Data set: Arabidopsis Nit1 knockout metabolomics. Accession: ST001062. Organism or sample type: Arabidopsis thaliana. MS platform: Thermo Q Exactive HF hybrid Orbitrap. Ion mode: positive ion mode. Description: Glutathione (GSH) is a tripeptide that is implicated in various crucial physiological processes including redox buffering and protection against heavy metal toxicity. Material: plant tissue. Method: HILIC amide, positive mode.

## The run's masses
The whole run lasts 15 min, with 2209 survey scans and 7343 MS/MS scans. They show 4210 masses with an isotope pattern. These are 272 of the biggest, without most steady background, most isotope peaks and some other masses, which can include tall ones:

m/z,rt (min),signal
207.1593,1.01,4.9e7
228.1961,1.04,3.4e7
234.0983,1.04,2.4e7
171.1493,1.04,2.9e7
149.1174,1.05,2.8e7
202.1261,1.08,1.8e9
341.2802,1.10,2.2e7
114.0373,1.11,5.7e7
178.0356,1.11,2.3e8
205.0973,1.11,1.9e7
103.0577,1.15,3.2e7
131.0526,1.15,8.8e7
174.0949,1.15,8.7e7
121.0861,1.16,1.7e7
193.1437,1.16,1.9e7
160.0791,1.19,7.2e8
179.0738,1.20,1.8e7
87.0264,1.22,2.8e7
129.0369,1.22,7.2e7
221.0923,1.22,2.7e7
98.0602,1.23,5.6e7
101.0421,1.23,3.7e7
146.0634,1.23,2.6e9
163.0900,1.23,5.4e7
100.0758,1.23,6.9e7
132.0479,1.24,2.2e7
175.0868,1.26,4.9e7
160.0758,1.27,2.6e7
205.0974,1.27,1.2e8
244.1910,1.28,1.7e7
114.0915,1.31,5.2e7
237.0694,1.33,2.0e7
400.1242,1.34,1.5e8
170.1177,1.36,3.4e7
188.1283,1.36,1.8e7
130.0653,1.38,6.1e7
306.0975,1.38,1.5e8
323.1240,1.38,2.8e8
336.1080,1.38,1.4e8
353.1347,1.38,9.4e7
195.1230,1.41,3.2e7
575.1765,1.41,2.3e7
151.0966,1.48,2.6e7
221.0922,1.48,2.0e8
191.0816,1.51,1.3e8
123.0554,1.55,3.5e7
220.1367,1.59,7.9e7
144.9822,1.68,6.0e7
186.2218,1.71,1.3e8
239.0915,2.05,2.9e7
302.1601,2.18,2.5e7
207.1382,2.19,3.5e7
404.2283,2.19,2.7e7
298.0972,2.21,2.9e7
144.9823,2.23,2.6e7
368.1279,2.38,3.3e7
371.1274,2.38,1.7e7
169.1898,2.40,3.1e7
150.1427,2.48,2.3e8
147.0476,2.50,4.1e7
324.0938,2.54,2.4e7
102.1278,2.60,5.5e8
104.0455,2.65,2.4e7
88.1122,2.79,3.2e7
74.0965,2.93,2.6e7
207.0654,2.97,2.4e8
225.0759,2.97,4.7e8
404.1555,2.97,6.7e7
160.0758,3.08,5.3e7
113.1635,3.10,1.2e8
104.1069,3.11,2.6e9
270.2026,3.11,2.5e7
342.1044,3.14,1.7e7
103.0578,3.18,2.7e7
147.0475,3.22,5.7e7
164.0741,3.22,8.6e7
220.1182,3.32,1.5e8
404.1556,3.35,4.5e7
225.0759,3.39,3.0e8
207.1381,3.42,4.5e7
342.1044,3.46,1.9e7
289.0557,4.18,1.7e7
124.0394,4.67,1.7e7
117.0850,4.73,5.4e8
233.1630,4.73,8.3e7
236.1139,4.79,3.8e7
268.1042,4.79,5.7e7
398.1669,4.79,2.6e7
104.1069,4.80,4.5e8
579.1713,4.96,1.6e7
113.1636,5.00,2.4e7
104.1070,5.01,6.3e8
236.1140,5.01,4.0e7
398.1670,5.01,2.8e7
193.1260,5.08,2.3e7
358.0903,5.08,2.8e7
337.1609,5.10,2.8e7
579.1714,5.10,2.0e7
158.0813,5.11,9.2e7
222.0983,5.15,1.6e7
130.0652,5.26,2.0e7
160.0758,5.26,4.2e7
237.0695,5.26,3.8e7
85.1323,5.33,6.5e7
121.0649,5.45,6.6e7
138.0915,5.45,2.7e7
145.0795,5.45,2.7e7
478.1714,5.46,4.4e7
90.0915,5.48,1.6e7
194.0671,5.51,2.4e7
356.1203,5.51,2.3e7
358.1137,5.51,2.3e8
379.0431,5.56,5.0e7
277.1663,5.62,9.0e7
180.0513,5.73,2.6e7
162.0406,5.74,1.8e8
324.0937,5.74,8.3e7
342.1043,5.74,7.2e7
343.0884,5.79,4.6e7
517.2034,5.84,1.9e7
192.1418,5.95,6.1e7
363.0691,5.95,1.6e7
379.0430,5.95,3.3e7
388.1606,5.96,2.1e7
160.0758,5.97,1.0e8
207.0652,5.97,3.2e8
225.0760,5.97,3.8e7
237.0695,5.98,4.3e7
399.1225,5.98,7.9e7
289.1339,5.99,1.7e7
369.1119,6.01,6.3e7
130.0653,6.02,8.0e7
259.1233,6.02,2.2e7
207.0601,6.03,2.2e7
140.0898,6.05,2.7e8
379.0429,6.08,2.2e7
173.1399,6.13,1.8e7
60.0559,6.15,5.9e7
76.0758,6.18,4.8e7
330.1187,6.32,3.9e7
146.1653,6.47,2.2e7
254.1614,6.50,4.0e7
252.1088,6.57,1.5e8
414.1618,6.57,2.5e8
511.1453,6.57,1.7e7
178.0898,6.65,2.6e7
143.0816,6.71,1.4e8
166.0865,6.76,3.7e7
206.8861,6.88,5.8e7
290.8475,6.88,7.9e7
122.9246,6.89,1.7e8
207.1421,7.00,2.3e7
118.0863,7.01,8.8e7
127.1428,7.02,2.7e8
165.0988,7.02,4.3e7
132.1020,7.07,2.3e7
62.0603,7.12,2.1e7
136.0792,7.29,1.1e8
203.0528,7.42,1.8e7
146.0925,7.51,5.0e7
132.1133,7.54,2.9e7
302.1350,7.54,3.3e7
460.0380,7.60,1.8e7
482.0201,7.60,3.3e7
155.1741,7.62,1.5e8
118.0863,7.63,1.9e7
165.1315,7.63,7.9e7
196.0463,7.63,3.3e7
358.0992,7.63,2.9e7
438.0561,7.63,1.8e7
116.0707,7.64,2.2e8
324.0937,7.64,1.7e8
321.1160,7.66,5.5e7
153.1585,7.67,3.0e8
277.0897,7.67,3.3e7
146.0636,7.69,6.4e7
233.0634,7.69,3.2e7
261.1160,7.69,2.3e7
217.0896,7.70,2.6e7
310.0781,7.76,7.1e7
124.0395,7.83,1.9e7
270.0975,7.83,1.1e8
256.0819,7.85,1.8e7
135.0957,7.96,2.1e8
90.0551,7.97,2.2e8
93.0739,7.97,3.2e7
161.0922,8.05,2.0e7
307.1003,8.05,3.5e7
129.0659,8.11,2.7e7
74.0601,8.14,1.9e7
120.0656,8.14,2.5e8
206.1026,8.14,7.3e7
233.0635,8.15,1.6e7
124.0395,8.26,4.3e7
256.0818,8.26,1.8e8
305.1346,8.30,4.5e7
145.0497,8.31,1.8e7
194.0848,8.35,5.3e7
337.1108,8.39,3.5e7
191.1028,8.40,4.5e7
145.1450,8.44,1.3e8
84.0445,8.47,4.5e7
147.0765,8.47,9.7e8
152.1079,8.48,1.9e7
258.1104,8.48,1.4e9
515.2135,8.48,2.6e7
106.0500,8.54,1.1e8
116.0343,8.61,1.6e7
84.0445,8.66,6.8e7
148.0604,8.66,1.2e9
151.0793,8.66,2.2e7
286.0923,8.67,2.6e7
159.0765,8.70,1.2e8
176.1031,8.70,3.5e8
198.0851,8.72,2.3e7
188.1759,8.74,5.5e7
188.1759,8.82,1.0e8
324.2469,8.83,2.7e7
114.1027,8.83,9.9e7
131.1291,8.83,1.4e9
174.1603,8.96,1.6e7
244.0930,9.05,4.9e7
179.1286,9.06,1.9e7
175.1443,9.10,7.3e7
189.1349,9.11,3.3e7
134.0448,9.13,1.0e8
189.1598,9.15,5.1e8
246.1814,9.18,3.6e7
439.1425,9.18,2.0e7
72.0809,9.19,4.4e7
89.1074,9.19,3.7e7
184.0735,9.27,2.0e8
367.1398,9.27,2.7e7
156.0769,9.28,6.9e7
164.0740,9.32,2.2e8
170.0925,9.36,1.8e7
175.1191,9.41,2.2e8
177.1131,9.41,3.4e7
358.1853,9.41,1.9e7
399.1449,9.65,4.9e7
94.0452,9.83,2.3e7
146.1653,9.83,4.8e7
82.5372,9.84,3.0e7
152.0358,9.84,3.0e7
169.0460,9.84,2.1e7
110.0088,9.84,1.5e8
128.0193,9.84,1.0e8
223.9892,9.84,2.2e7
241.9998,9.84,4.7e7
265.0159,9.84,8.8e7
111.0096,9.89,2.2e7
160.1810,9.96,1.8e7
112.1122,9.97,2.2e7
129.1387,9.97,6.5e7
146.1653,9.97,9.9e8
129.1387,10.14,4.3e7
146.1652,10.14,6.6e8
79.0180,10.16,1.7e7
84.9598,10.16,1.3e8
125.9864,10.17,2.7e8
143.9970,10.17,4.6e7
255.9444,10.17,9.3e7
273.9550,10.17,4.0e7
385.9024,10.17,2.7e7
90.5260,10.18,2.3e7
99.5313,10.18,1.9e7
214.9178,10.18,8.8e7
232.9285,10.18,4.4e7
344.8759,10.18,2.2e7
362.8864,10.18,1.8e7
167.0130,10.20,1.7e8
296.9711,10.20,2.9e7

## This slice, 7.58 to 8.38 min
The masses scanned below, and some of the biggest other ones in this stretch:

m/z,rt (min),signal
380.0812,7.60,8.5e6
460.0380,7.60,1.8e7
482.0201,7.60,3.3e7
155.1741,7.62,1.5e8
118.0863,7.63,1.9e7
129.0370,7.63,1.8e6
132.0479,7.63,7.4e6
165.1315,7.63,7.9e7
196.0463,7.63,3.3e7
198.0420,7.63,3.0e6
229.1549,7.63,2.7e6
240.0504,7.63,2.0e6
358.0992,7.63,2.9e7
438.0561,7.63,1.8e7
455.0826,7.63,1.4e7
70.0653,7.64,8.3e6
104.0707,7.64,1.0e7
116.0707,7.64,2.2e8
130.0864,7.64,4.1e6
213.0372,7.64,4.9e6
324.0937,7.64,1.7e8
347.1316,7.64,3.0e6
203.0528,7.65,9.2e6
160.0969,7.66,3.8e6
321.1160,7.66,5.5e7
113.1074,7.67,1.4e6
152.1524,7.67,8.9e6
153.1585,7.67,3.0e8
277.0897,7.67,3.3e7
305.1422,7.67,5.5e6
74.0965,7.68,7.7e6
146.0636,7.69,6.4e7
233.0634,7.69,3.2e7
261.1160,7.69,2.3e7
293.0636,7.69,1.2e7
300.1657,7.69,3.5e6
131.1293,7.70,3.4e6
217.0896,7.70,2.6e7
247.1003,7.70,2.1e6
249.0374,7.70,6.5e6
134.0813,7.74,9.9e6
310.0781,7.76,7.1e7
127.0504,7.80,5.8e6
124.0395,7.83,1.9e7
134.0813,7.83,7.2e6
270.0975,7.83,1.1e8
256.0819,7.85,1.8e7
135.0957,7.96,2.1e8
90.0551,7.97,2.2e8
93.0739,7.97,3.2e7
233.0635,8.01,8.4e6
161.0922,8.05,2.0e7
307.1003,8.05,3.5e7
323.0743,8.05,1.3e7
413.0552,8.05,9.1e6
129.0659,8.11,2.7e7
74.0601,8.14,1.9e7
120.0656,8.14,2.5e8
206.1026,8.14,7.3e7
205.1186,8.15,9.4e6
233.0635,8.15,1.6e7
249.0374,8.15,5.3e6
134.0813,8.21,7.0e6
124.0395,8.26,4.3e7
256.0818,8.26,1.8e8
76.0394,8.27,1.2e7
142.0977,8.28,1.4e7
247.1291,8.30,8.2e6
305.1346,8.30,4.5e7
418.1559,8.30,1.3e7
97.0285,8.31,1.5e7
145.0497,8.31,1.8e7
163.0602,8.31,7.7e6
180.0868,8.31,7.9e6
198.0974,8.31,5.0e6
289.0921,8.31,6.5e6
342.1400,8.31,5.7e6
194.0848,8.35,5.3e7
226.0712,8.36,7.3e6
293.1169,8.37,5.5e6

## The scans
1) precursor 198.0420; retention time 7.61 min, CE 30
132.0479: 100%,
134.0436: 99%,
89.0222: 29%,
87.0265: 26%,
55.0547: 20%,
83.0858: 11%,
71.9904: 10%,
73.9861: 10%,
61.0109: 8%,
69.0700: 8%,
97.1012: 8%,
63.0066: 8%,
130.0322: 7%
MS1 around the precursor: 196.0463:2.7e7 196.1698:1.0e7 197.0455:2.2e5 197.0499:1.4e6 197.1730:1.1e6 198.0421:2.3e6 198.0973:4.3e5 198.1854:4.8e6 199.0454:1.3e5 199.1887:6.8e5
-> Low-mass fragments fit 69.0700 C5H9+, 55.0547 C4H7+. The spectrum may be mixed.

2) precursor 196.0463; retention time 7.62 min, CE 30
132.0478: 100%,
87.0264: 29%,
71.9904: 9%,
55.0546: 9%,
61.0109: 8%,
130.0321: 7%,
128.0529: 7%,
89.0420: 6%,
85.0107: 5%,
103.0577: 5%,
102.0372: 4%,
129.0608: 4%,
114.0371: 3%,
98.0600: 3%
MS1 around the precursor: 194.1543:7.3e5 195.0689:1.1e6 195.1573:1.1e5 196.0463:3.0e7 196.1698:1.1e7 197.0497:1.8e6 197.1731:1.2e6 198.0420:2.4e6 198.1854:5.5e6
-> The ion is C6H14NO2S2+. (p = 0.99).
Peaks: 55.0546 C4H7+ (C2H7NO2S2 lost); 61.0109 C2H5S+ (C4H9NO2S lost); 71.9904 C2H2NS+; 85.0107 C4H5S+; 87.0264 C4H7S+ (C2H7NO2S lost); 89.0420 C4H9S+ (C2H5NO2S lost); 102.0372 C4H8NS+ (C2H6O2S lost); 103.0577 C5H11S+ (CH3NO2S lost); 128.0529 C6H10NS+; 130.0321 C5H8NOS+; 132.0478 C5H10NOS+ (CH4OS lost)

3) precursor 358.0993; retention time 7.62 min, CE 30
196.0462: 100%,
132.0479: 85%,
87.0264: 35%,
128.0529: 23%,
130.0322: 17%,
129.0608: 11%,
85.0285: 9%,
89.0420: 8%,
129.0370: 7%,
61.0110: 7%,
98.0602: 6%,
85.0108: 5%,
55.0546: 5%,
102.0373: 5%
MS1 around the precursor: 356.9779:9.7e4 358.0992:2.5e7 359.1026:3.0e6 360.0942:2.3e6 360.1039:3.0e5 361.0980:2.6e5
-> Tentatively CS(=O)CCCCC(=NO)SC1OC(CO)C(O)C(O)C1O or a related isomer (C12H23NO7S2, [M+H]+). (p = 0.54). Class: Organooxygen compounds.
Peaks: 55.0546 C4H7+; 61.0110 C2H5S+; 85.0108 C4H5S+; 85.0285 C4H5O2+; 87.0264 C4H7S+; 89.0420 C4H9S+; 98.0602 C5H8NO+; 102.0373 C4H8NS+; 128.0529 C6H10NS+; 129.0370 C6H9OS+; 130.0322 C5H8NOS+; 132.0479 C5H10NOS+; 196.0462 C6H14NO2S2+ (C6H10O5 lost)
Possible structures for C12H23NO7S2 [M+H]+ (probability): CS(=O)CCCCC(=NO)SC1OC(CO)C(O)C(O)C1O (40%); something else (60%)

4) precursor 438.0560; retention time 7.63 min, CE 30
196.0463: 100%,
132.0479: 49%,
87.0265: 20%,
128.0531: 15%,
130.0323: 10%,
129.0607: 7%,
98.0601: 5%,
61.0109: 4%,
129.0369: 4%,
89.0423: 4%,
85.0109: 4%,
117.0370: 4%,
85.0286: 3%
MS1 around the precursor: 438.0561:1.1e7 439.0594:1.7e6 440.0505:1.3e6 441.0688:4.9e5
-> Neutral formula C12H23NO10S3 ([M+H]+); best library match Glucoraphanin, SMILES CS(=O)CCCCC(=NOS(=O)(=O)O)SC1OC(CO)C(O)C(O)C1O. Class: Organic oxygen compounds / Organooxygen compounds.
Peaks: 61.0109 C2H5S+; 85.0109 C4H5S+; 85.0286 C4H5O2+; 87.0265 C4H7S+; 89.0423 C4H9S+; 98.0601 C5H8NO+; 117.0370 C5H9OS+; 128.0531 C6H10NS+; 129.0369 C6H9OS+; 130.0323 C5H8NOS+; 132.0479 C5H10NOS+

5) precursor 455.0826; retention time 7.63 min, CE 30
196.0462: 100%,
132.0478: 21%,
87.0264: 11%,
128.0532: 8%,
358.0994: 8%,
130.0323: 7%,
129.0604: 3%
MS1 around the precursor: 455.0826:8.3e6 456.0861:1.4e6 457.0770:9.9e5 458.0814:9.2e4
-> Appears at about the same time as scan 4, and the two masses fit one molecule, C12H23NO10S3, as [M+H]+ there and [M+NH4]+ here. Neutral formula C12H23NO10S3 ([M+NH4]+); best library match Glucoraphanin, SMILES C1(O)C(O)C(CO)OC(SC(CCCCS(C)=O)=NOS(=O)(=O)O)C1O. Compound class: Organic oxygen compounds / Organooxygen compounds.
Peaks: 87.0264 C4H7S+; 128.0532 C6H10NS+; 130.0323 C5H8NOS+; 132.0478 C5H10NOS+; 358.0994 C12H24NO7S2+ from *ON=C(CCCCS(C)=O)SC1OC(CO)C(O)C(O)C1O

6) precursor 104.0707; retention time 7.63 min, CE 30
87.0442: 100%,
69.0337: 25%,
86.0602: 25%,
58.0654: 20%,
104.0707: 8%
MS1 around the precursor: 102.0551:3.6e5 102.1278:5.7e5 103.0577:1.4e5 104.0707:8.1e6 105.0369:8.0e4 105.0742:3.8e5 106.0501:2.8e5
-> Tentatively gamma-Aminobutyric acid, NCCCC(=O)O (C4H9NO2, [M+H]+). This scan alone may not settle the call. (p = 0.69).
Peaks: 58.0654 C3H8N+ (CH2O2 lost); 69.0337 C4H5O+ (H2O + NH3 lost); 86.0602 C4H8NO+ (H2O lost); 87.0442 C4H7O2+ (NH3 lost); 104.0707 C4H10NO2+ (precursor)
Possible structures for C4H9NO2 [M+H]+ (probability): gamma-Aminobutyric acid, NCCCC(=O)O (69%); something else (31%)

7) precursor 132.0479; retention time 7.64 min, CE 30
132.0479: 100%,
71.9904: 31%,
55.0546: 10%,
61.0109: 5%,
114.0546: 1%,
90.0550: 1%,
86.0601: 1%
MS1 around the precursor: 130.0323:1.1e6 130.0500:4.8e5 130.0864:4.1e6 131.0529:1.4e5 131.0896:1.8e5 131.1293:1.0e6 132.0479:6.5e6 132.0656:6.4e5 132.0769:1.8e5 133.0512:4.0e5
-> Elutes with scan 4, which has this ion among its fragments, so it may be a piece formed before the scan. Without that clue: The ion is C5H10NOS+. (p = 1.00). Class: Isothiocyanates. May be an in-source fragment.
Peaks: 55.0546 C4H7+ (CH3NOS lost); 61.0109 C2H5S+ (C3H5NO lost); 71.9904 C2H2NS+ (C3H8O lost); 132.0479 C5H10NOS+ (precursor)

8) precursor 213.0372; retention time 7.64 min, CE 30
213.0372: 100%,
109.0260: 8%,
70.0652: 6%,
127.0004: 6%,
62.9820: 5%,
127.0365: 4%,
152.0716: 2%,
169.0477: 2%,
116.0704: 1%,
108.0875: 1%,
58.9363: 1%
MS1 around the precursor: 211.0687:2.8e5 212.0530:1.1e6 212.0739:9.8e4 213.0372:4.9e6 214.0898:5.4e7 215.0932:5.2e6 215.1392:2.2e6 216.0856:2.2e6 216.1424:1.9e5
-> Neutral losses: CO2 to 169.0477, C3H2O3 to 127.0365.

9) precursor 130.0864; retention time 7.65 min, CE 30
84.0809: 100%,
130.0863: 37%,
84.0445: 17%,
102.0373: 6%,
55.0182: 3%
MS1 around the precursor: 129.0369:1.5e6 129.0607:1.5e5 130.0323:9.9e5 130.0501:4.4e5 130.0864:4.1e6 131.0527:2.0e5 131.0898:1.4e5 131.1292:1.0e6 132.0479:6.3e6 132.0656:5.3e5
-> Likely formula C6H11NO2 ([M+H]+, ion C6H12NO2+). (p = 0.98). Class: Carboxylic acids and derivatives.
Peaks: 84.0445 C4H6NO+ (C2H6O lost); 84.0809 C5H10N+ (CH2O2 lost); 130.0863 C6H12NO2+ (precursor)
Possible structures for C6H11NO2 [M+H]+ (probability): Pipecolic acid, O=C(O)C1CCCCN1 (34%); something else (66%)

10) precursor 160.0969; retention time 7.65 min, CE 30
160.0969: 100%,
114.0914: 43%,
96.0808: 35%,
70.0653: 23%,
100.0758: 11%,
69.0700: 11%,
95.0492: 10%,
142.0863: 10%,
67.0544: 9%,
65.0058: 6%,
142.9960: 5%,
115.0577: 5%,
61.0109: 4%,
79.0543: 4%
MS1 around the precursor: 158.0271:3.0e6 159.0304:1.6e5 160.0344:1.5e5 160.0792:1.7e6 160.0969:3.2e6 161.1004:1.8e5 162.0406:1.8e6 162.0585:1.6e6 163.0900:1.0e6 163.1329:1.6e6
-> Likely formula C7H13NO3 ([M+H]+, ion C7H14NO3+). (p = 0.96). Class: Carboxylic acids and derivatives.
Peaks: 67.0544 C5H7+ (C2H7NO3 lost); 69.0700 C5H9+ (C2H5NO3 lost); 70.0653 C4H8N+ (C3H6O3 lost); 79.0543 C6H7+; 95.0492 C6H7O+; 96.0808 C6H10N+ (CH2O2 + H2O lost); 100.0758 C5H10NO+ (C2H4O2 lost); 114.0914 C6H12NO+ (CH2O2 lost); 142.0863 C7H12NO2+ (H2O lost); 160.0969 C7H14NO3+ (precursor)

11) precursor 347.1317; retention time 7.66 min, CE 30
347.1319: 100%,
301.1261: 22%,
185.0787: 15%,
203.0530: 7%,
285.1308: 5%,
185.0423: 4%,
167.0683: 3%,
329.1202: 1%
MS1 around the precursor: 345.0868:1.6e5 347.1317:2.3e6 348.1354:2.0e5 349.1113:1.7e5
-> Likely formula C13H24O9 ([M+Na]+, ion C13H24NaO9+). (p = 0.98).
Peaks: 167.0683 C7H12NaO3+ (C6H12O6 lost); 185.0423 C6H10NaO5+ (C7H14O4 lost); 185.0787 C7H14NaO4+ (C6H10O5 lost); 203.0530 C6H12NaO6+ (C7H12O3 lost); 285.1308 C12H22NaO6+ (CH2O3 lost); 301.1261 C12H22NaO7+ (CH2O2 lost); 329.1202 C13H22NaO8+ (H2O lost); 347.1319 C13H24NaO9+ (precursor)
Possible structures for C13H24O9 [M+Na]+ (probability): O=C(O)C(O)CCCCCOC1OC(CO)C(O)C(O)C1O (in silico) (11%); something else (89%)

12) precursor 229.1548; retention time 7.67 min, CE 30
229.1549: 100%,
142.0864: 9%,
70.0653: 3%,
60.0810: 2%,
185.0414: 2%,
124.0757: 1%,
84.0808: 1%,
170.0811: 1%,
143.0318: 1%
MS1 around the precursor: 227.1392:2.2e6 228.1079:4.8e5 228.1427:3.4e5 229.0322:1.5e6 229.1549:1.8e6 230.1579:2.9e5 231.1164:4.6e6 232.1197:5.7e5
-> Tentatively Tmap, CC(C(=O)N1CCCC1C(=O)[O-])[N+](C)(C)C (C11H21N2O3, [M]+). (p = 0.68). Class: Carboxylic acids and derivatives.
Peaks: 60.0810 C3H10N+ (C8H11NO3 lost); 70.0653 C4H8N+ (C7H13NO3 lost); 84.0808 C5H10N+ (C6H11NO3 lost); 124.0757 C7H10NO+ (C4H11NO2 lost); 142.0864 C7H12NO2+ (C4H9NO lost); 170.0811 C8H12NO3+ (C3H9N lost); 229.1549 C11H21N2O3+ (precursor)
Possible structures for C11H20N2O3 [M]+ (probability): Tmap, CC(C(=O)N1CCCC1C(=O)[O-])[N+](C)(C)C (68%); something else (32%)

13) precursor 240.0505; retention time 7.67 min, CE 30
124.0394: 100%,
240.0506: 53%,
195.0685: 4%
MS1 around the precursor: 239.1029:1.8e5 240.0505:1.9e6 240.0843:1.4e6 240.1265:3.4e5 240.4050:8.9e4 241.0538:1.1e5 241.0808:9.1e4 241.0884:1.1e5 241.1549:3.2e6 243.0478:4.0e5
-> Tentative composition C10H10NO6+. (p = 0.74).
Peaks: 124.0394 C6H6NO2+ (C4H4O4 lost); 240.0506 C10H10NO6+ (precursor)

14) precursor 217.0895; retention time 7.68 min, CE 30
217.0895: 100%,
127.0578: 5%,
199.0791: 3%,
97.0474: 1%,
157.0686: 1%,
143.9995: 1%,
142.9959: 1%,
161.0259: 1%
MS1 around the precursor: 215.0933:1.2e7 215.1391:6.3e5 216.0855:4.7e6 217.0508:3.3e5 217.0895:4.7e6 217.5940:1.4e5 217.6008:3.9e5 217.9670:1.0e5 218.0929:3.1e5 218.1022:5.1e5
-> Candidate ion formulas, none certain: C10H17O3S+, score 0.81. Under C10H17O3S+: assigned product ions: 199.0791 C10H15O2S+, 161.0259 C6H9O3S+, 157.0686 C8H13OS+, 127.0578 C7H11S+. Neutral losses: H2O to 199.0791, C2H4O2 to 157.0686.

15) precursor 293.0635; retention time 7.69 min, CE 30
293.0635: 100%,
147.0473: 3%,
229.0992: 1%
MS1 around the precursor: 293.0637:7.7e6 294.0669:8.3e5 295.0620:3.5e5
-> The ion is C9H18KO8+. Another ion of the same compound would help confirm this.

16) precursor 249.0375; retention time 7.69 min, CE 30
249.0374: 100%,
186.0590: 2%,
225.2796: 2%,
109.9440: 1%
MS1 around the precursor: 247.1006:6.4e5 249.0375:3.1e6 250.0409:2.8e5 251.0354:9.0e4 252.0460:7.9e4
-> The ion is C7H14KO7+. Another ion of the same compound would help confirm this.

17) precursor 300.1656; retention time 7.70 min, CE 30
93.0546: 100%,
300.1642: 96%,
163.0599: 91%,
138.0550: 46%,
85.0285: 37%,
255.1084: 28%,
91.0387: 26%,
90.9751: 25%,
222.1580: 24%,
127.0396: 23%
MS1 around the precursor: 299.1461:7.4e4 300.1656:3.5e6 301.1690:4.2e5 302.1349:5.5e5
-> Tentative composition C11H26NO8+. (p = 0.82).
Peaks: 85.0285 C4H5O2+; 91.0387 C3H7O3+; 93.0546 C3H9O3+; 127.0396 C6H7O3+; 163.0599 C6H11O5+; 255.1084 C9H19O8+ (C2H7N lost); 300.1642 C11H26NO8+ (precursor)

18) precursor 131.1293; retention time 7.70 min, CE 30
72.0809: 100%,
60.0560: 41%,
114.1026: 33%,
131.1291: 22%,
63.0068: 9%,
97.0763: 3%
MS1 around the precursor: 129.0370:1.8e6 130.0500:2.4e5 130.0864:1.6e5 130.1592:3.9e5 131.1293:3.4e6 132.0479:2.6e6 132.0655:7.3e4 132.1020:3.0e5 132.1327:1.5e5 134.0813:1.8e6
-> [M+H]+ of C5H14N4; probably Agmatine, N=C(N)NCCCCN or a near isomer. (p = 0.87). Class: Organonitrogen compounds.
Peaks: 72.0809 C4H10N+ (CH5N3 lost); 114.1026 C5H12N3+ (NH3 lost); 131.1291 C5H15N4+ (precursor)
Possible structures for C5H14N4 [M+H]+ (probability): Agmatine, N=C(N)NCCCCN (47%); something else (53%)

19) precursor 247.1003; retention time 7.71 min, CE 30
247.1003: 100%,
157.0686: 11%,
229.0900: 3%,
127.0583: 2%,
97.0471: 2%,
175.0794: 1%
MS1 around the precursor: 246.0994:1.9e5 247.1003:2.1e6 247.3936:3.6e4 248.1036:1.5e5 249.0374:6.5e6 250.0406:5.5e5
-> Candidate ion formulas, none certain: C11H19O4S+, score 0.88. Under C11H19O4S+: assigned ions: 229.0900 C11H17O3S+, 175.0794 C8H15O2S+, 157.0686 C8H13OS+, 127.0583 C7H11S+. Neutral losses: H2O to 229.0900.

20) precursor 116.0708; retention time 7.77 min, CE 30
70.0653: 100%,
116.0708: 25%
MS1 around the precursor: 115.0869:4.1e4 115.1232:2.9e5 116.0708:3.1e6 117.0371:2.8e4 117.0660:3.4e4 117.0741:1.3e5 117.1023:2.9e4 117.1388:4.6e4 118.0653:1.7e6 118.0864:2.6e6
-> The ion is C5H10NO2+. (p = 1.00). Class: Carboxylic acids and derivatives. May be an in-source fragment.
Peaks: 70.0653 C4H8N+ (CH2O2 lost); 116.0708 C5H10NO2+ (precursor)

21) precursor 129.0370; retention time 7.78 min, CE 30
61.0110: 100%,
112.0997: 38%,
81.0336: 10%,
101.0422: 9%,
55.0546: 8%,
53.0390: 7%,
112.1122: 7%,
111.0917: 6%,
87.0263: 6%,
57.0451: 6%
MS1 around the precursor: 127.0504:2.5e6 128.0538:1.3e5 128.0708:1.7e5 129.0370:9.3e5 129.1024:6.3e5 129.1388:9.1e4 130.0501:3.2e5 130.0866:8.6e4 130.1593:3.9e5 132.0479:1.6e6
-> The ion is C6H9OS+. (p = 0.95).
Peaks: 53.0390 C4H5+ (C2H4OS lost); 55.0546 C4H7+ (C2H2OS lost); 61.0110 C2H5S+ (C4H4O lost); 81.0336 C5H5O+ (CH4S lost); 87.0263 C4H7S+ (C2H2O lost); 101.0422 C5H9S+ (CO lost)
Possible structures (probability): Furfuryl methyl sulfide, CSCc1ccco1 as [M+H]+ (35%); 5-methylsulfanylpent-1-yn-3-one, C#CC(=O)CCSC as [M+H]+ (12%); 5-methylsulfanylpent-2-enoic acid, CSCCC=CC(=O)O as [M+H-H2O]+ (4%); something else (49%)

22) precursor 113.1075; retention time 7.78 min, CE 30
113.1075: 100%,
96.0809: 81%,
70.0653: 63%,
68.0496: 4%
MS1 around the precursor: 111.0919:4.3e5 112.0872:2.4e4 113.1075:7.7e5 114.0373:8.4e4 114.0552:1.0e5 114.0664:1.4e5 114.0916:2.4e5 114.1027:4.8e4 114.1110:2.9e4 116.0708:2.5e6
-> Likely formula C6H12N2 ([M+H]+, ion C6H13N2+). (p = 0.94).
Peaks: 68.0496 C4H6N+ (C2H7N lost); 70.0653 C4H8N+ (C2H5N lost); 96.0809 C6H10N+ (NH3 lost); 113.1075 C6H13N2+ (precursor)

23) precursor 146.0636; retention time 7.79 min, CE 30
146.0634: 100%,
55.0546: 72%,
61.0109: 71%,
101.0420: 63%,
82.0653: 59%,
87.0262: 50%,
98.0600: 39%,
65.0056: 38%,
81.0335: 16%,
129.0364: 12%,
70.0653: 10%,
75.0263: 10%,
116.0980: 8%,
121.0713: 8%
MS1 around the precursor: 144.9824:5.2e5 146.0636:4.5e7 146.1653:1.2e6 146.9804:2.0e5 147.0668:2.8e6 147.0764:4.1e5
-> The ion is C6H12NOS+. (p = 1.00). Class: Sulfoxides.
Peaks: 55.0546 C4H7+ (C2H5NOS lost); 61.0109 C2H5S+ (C4H7NO lost); 65.0056 CH5OS+ (C5H7N lost); 70.0653 C4H8N+ (C2H4OS lost); 75.0263 C3H7S+ (C3H5NO lost); 81.0335 C5H5O+; 82.0653 C5H8N+ (CH4OS lost); 87.0262 C4H7S+ (C2H5NO lost); 98.0600 C5H8NO+ (CH4S lost); 101.0420 C5H9S+ (CH3NO lost); 129.0364 C6H9OS+ (NH3 lost); 146.0634 C6H12NOS+ (precursor)

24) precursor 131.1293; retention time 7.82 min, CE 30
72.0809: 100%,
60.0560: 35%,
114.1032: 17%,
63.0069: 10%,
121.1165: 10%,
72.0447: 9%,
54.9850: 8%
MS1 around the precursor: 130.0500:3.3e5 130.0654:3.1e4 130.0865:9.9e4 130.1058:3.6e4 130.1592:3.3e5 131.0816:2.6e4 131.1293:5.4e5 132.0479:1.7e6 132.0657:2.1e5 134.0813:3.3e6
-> [M+H]+ of C5H14N4; probably Agmatine, N=C(N)NCCCCN or a near isomer. (p = 0.85). Class: Organonitrogen compounds.
Peaks: 72.0809 C4H10N+ (CH5N3 lost); 114.1032 C5H12N3+ (NH3 lost)
Possible structures for C5H14N4 [M+H]+ (probability): Agmatine, N=C(N)NCCCCN (46%); something else (54%)

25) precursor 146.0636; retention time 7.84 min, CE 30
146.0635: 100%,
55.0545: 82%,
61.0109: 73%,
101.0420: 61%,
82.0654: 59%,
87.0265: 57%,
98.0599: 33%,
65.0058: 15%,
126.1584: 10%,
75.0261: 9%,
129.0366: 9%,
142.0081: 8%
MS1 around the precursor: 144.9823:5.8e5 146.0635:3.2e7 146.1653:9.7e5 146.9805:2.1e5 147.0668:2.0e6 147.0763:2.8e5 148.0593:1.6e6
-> The ion is C6H12NOS+. (p = 1.00). Class: Sulfoxides.
Peaks: 55.0545 C4H7+ (C2H5NOS lost); 61.0109 C2H5S+ (C4H7NO lost); 65.0058 CH5OS+ (C5H7N lost); 75.0261 C3H7S+ (C3H5NO lost); 82.0654 C5H8N+ (CH4OS lost); 87.0265 C4H7S+ (C2H5NO lost); 98.0599 C5H8NO+ (CH4S lost); 101.0420 C5H9S+ (CH3NO lost); 129.0366 C6H9OS+ (NH3 lost); 146.0635 C6H12NOS+ (precursor)

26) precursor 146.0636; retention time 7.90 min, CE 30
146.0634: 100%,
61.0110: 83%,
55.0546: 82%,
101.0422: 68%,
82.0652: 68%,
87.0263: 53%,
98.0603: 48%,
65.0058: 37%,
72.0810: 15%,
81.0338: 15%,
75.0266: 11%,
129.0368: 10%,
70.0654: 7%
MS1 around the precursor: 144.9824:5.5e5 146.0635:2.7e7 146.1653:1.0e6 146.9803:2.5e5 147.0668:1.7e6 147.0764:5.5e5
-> The ion is C6H12NOS+. (p = 1.00). Class: Sulfoxides.
Peaks: 55.0546 C4H7+ (C2H5NOS lost); 61.0110 C2H5S+ (C4H7NO lost); 65.0058 CH5OS+ (C5H7N lost); 70.0654 C4H8N+ (C2H4OS lost); 72.0810 C4H10N+ (C2H2OS lost); 75.0266 C3H7S+ (C3H5NO lost); 81.0338 C5H5O+; 82.0652 C5H8N+ (CH4OS lost); 87.0263 C4H7S+ (C2H5NO lost); 98.0603 C5H8NO+ (CH4S lost); 101.0422 C5H9S+ (CH3NO lost); 129.0368 C6H9OS+ (NH3 lost); 146.0634 C6H12NOS+ (precursor)

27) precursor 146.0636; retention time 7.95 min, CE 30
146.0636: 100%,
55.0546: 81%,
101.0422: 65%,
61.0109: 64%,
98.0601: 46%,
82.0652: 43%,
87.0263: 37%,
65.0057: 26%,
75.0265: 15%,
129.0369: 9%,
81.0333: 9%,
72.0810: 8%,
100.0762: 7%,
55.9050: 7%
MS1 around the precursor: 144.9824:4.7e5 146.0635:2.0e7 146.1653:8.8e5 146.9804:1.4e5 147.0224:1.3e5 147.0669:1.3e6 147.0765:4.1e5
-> The ion is C6H12NOS+. (p = 1.00). Class: Sulfoxides.
Peaks: 55.0546 C4H7+ (C2H5NOS lost); 61.0109 C2H5S+ (C4H7NO lost); 65.0057 CH5OS+ (C5H7N lost); 72.0810 C4H10N+ (C2H2OS lost); 75.0265 C3H7S+ (C3H5NO lost); 81.0333 C5H5O+; 82.0652 C5H8N+ (CH4OS lost); 87.0263 C4H7S+ (C2H5NO lost); 98.0601 C5H8NO+ (CH4S lost); 100.0762 C5H10NO+ (CH2S lost); 101.0422 C5H9S+ (CH3NO lost); 129.0369 C6H9OS+ (NH3 lost); 146.0636 C6H12NOS+ (precursor)

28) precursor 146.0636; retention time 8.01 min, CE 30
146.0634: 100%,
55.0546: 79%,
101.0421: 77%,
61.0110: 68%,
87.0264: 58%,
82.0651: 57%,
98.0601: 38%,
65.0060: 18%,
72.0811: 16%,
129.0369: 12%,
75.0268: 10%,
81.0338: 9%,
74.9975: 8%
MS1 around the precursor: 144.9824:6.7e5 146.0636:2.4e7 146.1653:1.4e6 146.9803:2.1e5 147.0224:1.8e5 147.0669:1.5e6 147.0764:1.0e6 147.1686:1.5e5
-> The ion is C6H12NOS+. (p = 1.00). Class: Sulfoxides.
Peaks: 55.0546 C4H7+ (C2H5NOS lost); 61.0110 C2H5S+ (C4H7NO lost); 65.0060 CH5OS+ (C5H7N lost); 72.0811 C4H10N+ (C2H2OS lost); 75.0268 C3H7S+ (C3H5NO lost); 81.0338 C5H5O+; 82.0651 C5H8N+ (CH4OS lost); 87.0264 C4H7S+ (C2H5NO lost); 98.0601 C5H8NO+ (CH4S lost); 101.0421 C5H9S+ (CH3NO lost); 129.0369 C6H9OS+ (NH3 lost); 146.0634 C6H12NOS+ (precursor)

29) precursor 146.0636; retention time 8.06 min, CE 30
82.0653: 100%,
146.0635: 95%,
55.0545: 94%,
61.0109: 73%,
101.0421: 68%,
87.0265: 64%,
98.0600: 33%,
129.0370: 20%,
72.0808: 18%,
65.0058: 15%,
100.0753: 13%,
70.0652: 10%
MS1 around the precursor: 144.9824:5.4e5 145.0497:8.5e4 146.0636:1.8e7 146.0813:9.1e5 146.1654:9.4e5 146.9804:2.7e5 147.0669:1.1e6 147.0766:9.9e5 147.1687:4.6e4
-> The ion is C6H12NOS+. (p = 1.00). Class: Sulfoxides.
Peaks: 55.0545 C4H7+ (C2H5NOS lost); 61.0109 C2H5S+ (C4H7NO lost); 65.0058 CH5OS+ (C5H7N lost); 70.0652 C4H8N+ (C2H4OS lost); 72.0808 C4H10N+ (C2H2OS lost); 82.0653 C5H8N+ (CH4OS lost); 87.0265 C4H7S+ (C2H5NO lost); 98.0600 C5H8NO+ (CH4S lost); 100.0753 C5H10NO+ (CH2S lost); 101.0421 C5H9S+ (CH3NO lost); 129.0370 C6H9OS+ (NH3 lost); 146.0635 C6H12NOS+ (precursor)

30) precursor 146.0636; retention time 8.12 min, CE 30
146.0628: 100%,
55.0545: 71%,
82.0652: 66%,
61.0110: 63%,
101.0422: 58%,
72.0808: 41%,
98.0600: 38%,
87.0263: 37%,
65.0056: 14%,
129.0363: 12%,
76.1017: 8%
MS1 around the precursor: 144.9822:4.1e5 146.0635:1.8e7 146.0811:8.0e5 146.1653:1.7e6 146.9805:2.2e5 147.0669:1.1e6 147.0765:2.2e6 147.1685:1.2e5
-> The ion is C6H12NOS+. (p = 1.00). Class: Sulfoxides.
Peaks: 55.0545 C4H7+ (C2H5NOS lost); 61.0110 C2H5S+ (C4H7NO lost); 65.0056 CH5OS+ (C5H7N lost); 72.0808 C4H10N+ (C2H2OS lost); 82.0652 C5H8N+ (CH4OS lost); 87.0263 C4H7S+ (C2H5NO lost); 98.0600 C5H8NO+ (CH4S lost); 101.0422 C5H9S+ (CH3NO lost); 129.0363 C6H9OS+ (NH3 lost); 146.0628 C6H12NOS+ (precursor)

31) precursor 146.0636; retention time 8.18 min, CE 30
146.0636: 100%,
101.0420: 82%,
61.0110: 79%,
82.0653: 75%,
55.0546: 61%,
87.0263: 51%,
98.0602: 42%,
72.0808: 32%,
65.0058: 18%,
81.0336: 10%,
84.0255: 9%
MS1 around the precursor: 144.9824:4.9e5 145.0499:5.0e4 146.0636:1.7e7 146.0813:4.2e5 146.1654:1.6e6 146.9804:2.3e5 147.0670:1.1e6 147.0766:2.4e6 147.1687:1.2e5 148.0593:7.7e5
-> The ion is C6H12NOS+. (p = 1.00). Class: Sulfoxides.
Peaks: 55.0546 C4H7+ (C2H5NOS lost); 61.0110 C2H5S+ (C4H7NO lost); 65.0058 CH5OS+ (C5H7N lost); 72.0808 C4H10N+ (C2H2OS lost); 81.0336 C5H5O+; 82.0653 C5H8N+ (CH4OS lost); 87.0263 C4H7S+ (C2H5NO lost); 98.0602 C5H8NO+ (CH4S lost); 101.0420 C5H9S+ (CH3NO lost); 146.0636 C6H12NOS+ (precursor)

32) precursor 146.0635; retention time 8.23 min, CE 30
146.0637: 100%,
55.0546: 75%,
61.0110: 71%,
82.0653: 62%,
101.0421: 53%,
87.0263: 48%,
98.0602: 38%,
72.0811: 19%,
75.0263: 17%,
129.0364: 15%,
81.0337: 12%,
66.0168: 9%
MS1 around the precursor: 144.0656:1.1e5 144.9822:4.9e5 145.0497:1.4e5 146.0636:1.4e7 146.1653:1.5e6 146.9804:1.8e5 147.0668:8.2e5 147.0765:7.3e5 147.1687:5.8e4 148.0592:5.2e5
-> The ion is C6H12NOS+. (p = 1.00). Class: Sulfoxides.
Peaks: 55.0546 C4H7+ (C2H5NOS lost); 61.0110 C2H5S+ (C4H7NO lost); 72.0811 C4H10N+ (C2H2OS lost); 75.0263 C3H7S+ (C3H5NO lost); 81.0337 C5H5O+; 82.0653 C5H8N+ (CH4OS lost); 87.0263 C4H7S+ (C2H5NO lost); 98.0602 C5H8NO+ (CH4S lost); 101.0421 C5H9S+ (CH3NO lost); 129.0364 C6H9OS+ (NH3 lost); 146.0637 C6H12NOS+ (precursor)

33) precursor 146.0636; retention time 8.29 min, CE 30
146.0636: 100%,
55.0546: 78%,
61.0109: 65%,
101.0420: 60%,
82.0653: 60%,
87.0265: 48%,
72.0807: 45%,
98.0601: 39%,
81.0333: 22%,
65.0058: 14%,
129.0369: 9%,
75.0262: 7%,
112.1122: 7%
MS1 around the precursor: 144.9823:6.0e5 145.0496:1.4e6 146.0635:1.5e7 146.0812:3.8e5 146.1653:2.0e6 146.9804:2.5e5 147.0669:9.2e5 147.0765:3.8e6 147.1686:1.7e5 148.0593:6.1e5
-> The ion is C6H12NOS+. (p = 1.00). Class: Sulfoxides.
Peaks: 55.0546 C4H7+ (C2H5NOS lost); 61.0109 C2H5S+ (C4H7NO lost); 65.0058 CH5OS+ (C5H7N lost); 72.0807 C4H10N+ (C2H2OS lost); 75.0262 C3H7S+ (C3H5NO lost); 81.0333 C5H5O+; 82.0653 C5H8N+ (CH4OS lost); 87.0265 C4H7S+ (C2H5NO lost); 98.0601 C5H8NO+ (CH4S lost); 101.0420 C5H9S+ (CH3NO lost); 129.0369 C6H9OS+ (NH3 lost); 146.0636 C6H12NOS+ (precursor)

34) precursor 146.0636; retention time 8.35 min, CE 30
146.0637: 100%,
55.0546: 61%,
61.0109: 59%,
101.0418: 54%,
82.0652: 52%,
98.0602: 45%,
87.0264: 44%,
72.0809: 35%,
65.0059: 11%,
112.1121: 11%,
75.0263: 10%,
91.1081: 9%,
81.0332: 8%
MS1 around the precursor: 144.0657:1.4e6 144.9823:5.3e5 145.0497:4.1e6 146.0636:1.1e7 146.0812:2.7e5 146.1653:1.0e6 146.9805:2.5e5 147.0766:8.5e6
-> The ion is C6H12NOS+. (p = 1.00). Class: Sulfoxides.
Peaks: 55.0546 C4H7+ (C2H5NOS lost); 61.0109 C2H5S+ (C4H7NO lost); 65.0059 CH5OS+ (C5H7N lost); 72.0809 C4H10N+ (C2H2OS lost); 75.0263 C3H7S+ (C3H5NO lost); 81.0332 C5H5O+; 82.0652 C5H8N+ (CH4OS lost); 87.0264 C4H7S+ (C2H5NO lost); 98.0602 C5H8NO+ (CH4S lost); 101.0418 C5H9S+ (CH3NO lost); 146.0637 C6H12NOS+ (precursor)

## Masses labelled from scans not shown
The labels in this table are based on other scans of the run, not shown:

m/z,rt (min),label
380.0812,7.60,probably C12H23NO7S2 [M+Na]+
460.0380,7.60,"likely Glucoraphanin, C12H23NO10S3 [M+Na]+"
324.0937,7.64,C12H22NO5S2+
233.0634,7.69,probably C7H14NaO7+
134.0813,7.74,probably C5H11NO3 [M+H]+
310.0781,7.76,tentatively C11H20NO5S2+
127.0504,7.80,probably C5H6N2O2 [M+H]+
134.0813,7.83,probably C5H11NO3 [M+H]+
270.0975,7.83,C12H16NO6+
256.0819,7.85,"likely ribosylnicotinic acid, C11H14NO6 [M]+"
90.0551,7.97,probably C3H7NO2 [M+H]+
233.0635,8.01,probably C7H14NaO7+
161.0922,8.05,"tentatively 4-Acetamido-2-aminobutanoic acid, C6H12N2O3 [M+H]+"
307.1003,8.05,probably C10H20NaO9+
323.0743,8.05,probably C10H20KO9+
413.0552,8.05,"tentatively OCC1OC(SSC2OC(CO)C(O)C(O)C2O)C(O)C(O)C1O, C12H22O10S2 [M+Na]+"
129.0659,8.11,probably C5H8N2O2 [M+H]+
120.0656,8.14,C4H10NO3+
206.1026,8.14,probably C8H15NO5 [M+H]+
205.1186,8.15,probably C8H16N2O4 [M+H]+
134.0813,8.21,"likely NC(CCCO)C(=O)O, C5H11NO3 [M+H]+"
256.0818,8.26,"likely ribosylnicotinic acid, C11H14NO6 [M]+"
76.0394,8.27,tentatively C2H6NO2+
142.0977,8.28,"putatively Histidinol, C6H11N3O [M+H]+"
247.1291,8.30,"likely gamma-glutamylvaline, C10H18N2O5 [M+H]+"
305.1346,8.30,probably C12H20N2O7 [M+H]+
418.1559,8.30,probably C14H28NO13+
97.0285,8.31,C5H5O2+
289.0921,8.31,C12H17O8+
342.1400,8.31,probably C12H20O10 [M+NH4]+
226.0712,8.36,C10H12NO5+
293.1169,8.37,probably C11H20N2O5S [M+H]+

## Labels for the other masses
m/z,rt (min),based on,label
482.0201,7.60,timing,probably [M+2Na-H]+ of the molecule that gives 460.0380 (likely Glucoraphanin)
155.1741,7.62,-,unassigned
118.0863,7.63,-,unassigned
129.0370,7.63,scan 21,C6H9OS+
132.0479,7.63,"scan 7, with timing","C5H10NOS+, probably an in-source fragment of the molecule that gives 438.0561 (putatively Glucoraphanin)"
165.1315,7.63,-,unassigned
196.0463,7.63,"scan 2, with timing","C6H14NO2S2+, probably an in-source fragment of the molecule that gives 438.0561 (putatively Glucoraphanin)"
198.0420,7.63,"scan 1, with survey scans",probably an isotope peak of 196.0463
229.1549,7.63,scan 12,"tentatively Tmap, C11H21N2O3 [M]+"
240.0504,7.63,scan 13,tentatively C10H10NO6+
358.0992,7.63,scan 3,"tentatively CS(=O)CCCCC(=NO)SC1OC(CO)C(O)C(O)C1O or an isomer, C12H23NO7S2 [M+H]+"
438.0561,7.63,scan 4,"putatively Glucoraphanin, C12H23NO10S3 [M+H]+"
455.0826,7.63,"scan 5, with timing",probably [M+NH4]+ of the molecule that gives 438.0561 (putatively Glucoraphanin)
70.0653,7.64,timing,probably an in-source fragment of the molecule that gives 116.0707 (C5H10NO2+)
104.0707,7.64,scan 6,"tentatively gamma-Aminobutyric acid, C4H9NO2 [M+H]+"
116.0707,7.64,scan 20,C5H10NO2+
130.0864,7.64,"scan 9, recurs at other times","probably C6H11NO2 [M+H]+ (perhaps background, or a peak's tail)"
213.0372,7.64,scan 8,unassigned
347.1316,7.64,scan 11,probably C13H24O9 [M+Na]+
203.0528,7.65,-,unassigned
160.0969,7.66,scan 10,probably C7H13NO3 [M+H]+
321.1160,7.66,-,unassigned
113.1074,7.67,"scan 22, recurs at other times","probably C6H12N2 [M+H]+ (perhaps background, or a peak's tail)"
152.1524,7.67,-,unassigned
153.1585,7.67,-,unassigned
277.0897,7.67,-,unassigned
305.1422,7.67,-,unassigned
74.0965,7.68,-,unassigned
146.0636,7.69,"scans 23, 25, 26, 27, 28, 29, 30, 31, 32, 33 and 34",C6H12NOS+
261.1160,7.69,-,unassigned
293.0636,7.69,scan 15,probably C9H18KO8+
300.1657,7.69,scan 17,tentatively C11H26NO8+
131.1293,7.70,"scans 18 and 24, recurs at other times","likely Agmatine or an isomer, C5H14N4 [M+H]+ (perhaps background, or a peak's tail)"
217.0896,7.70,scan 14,unassigned
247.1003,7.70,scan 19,unassigned
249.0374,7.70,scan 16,probably C7H14KO7+
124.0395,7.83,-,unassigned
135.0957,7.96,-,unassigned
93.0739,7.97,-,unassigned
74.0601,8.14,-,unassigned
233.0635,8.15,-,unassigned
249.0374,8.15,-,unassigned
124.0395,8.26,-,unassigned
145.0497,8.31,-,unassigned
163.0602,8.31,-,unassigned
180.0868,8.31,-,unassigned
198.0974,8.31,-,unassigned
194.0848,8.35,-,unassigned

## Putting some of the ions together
- At 7.60 min, 2 masses probably come from one molecule, likely Glucoraphanin (C12H23NO10S3): 460.0380 [M+Na]+ and 482.0201 [M+2Na-H]+.
- At 7.63 min, 4 masses probably come from one molecule, putatively Glucoraphanin (C12H23NO10S3): 438.0561 [M+H]+, 455.0826 [M+NH4]+, 132.0479 fragment and 196.0463 fragment.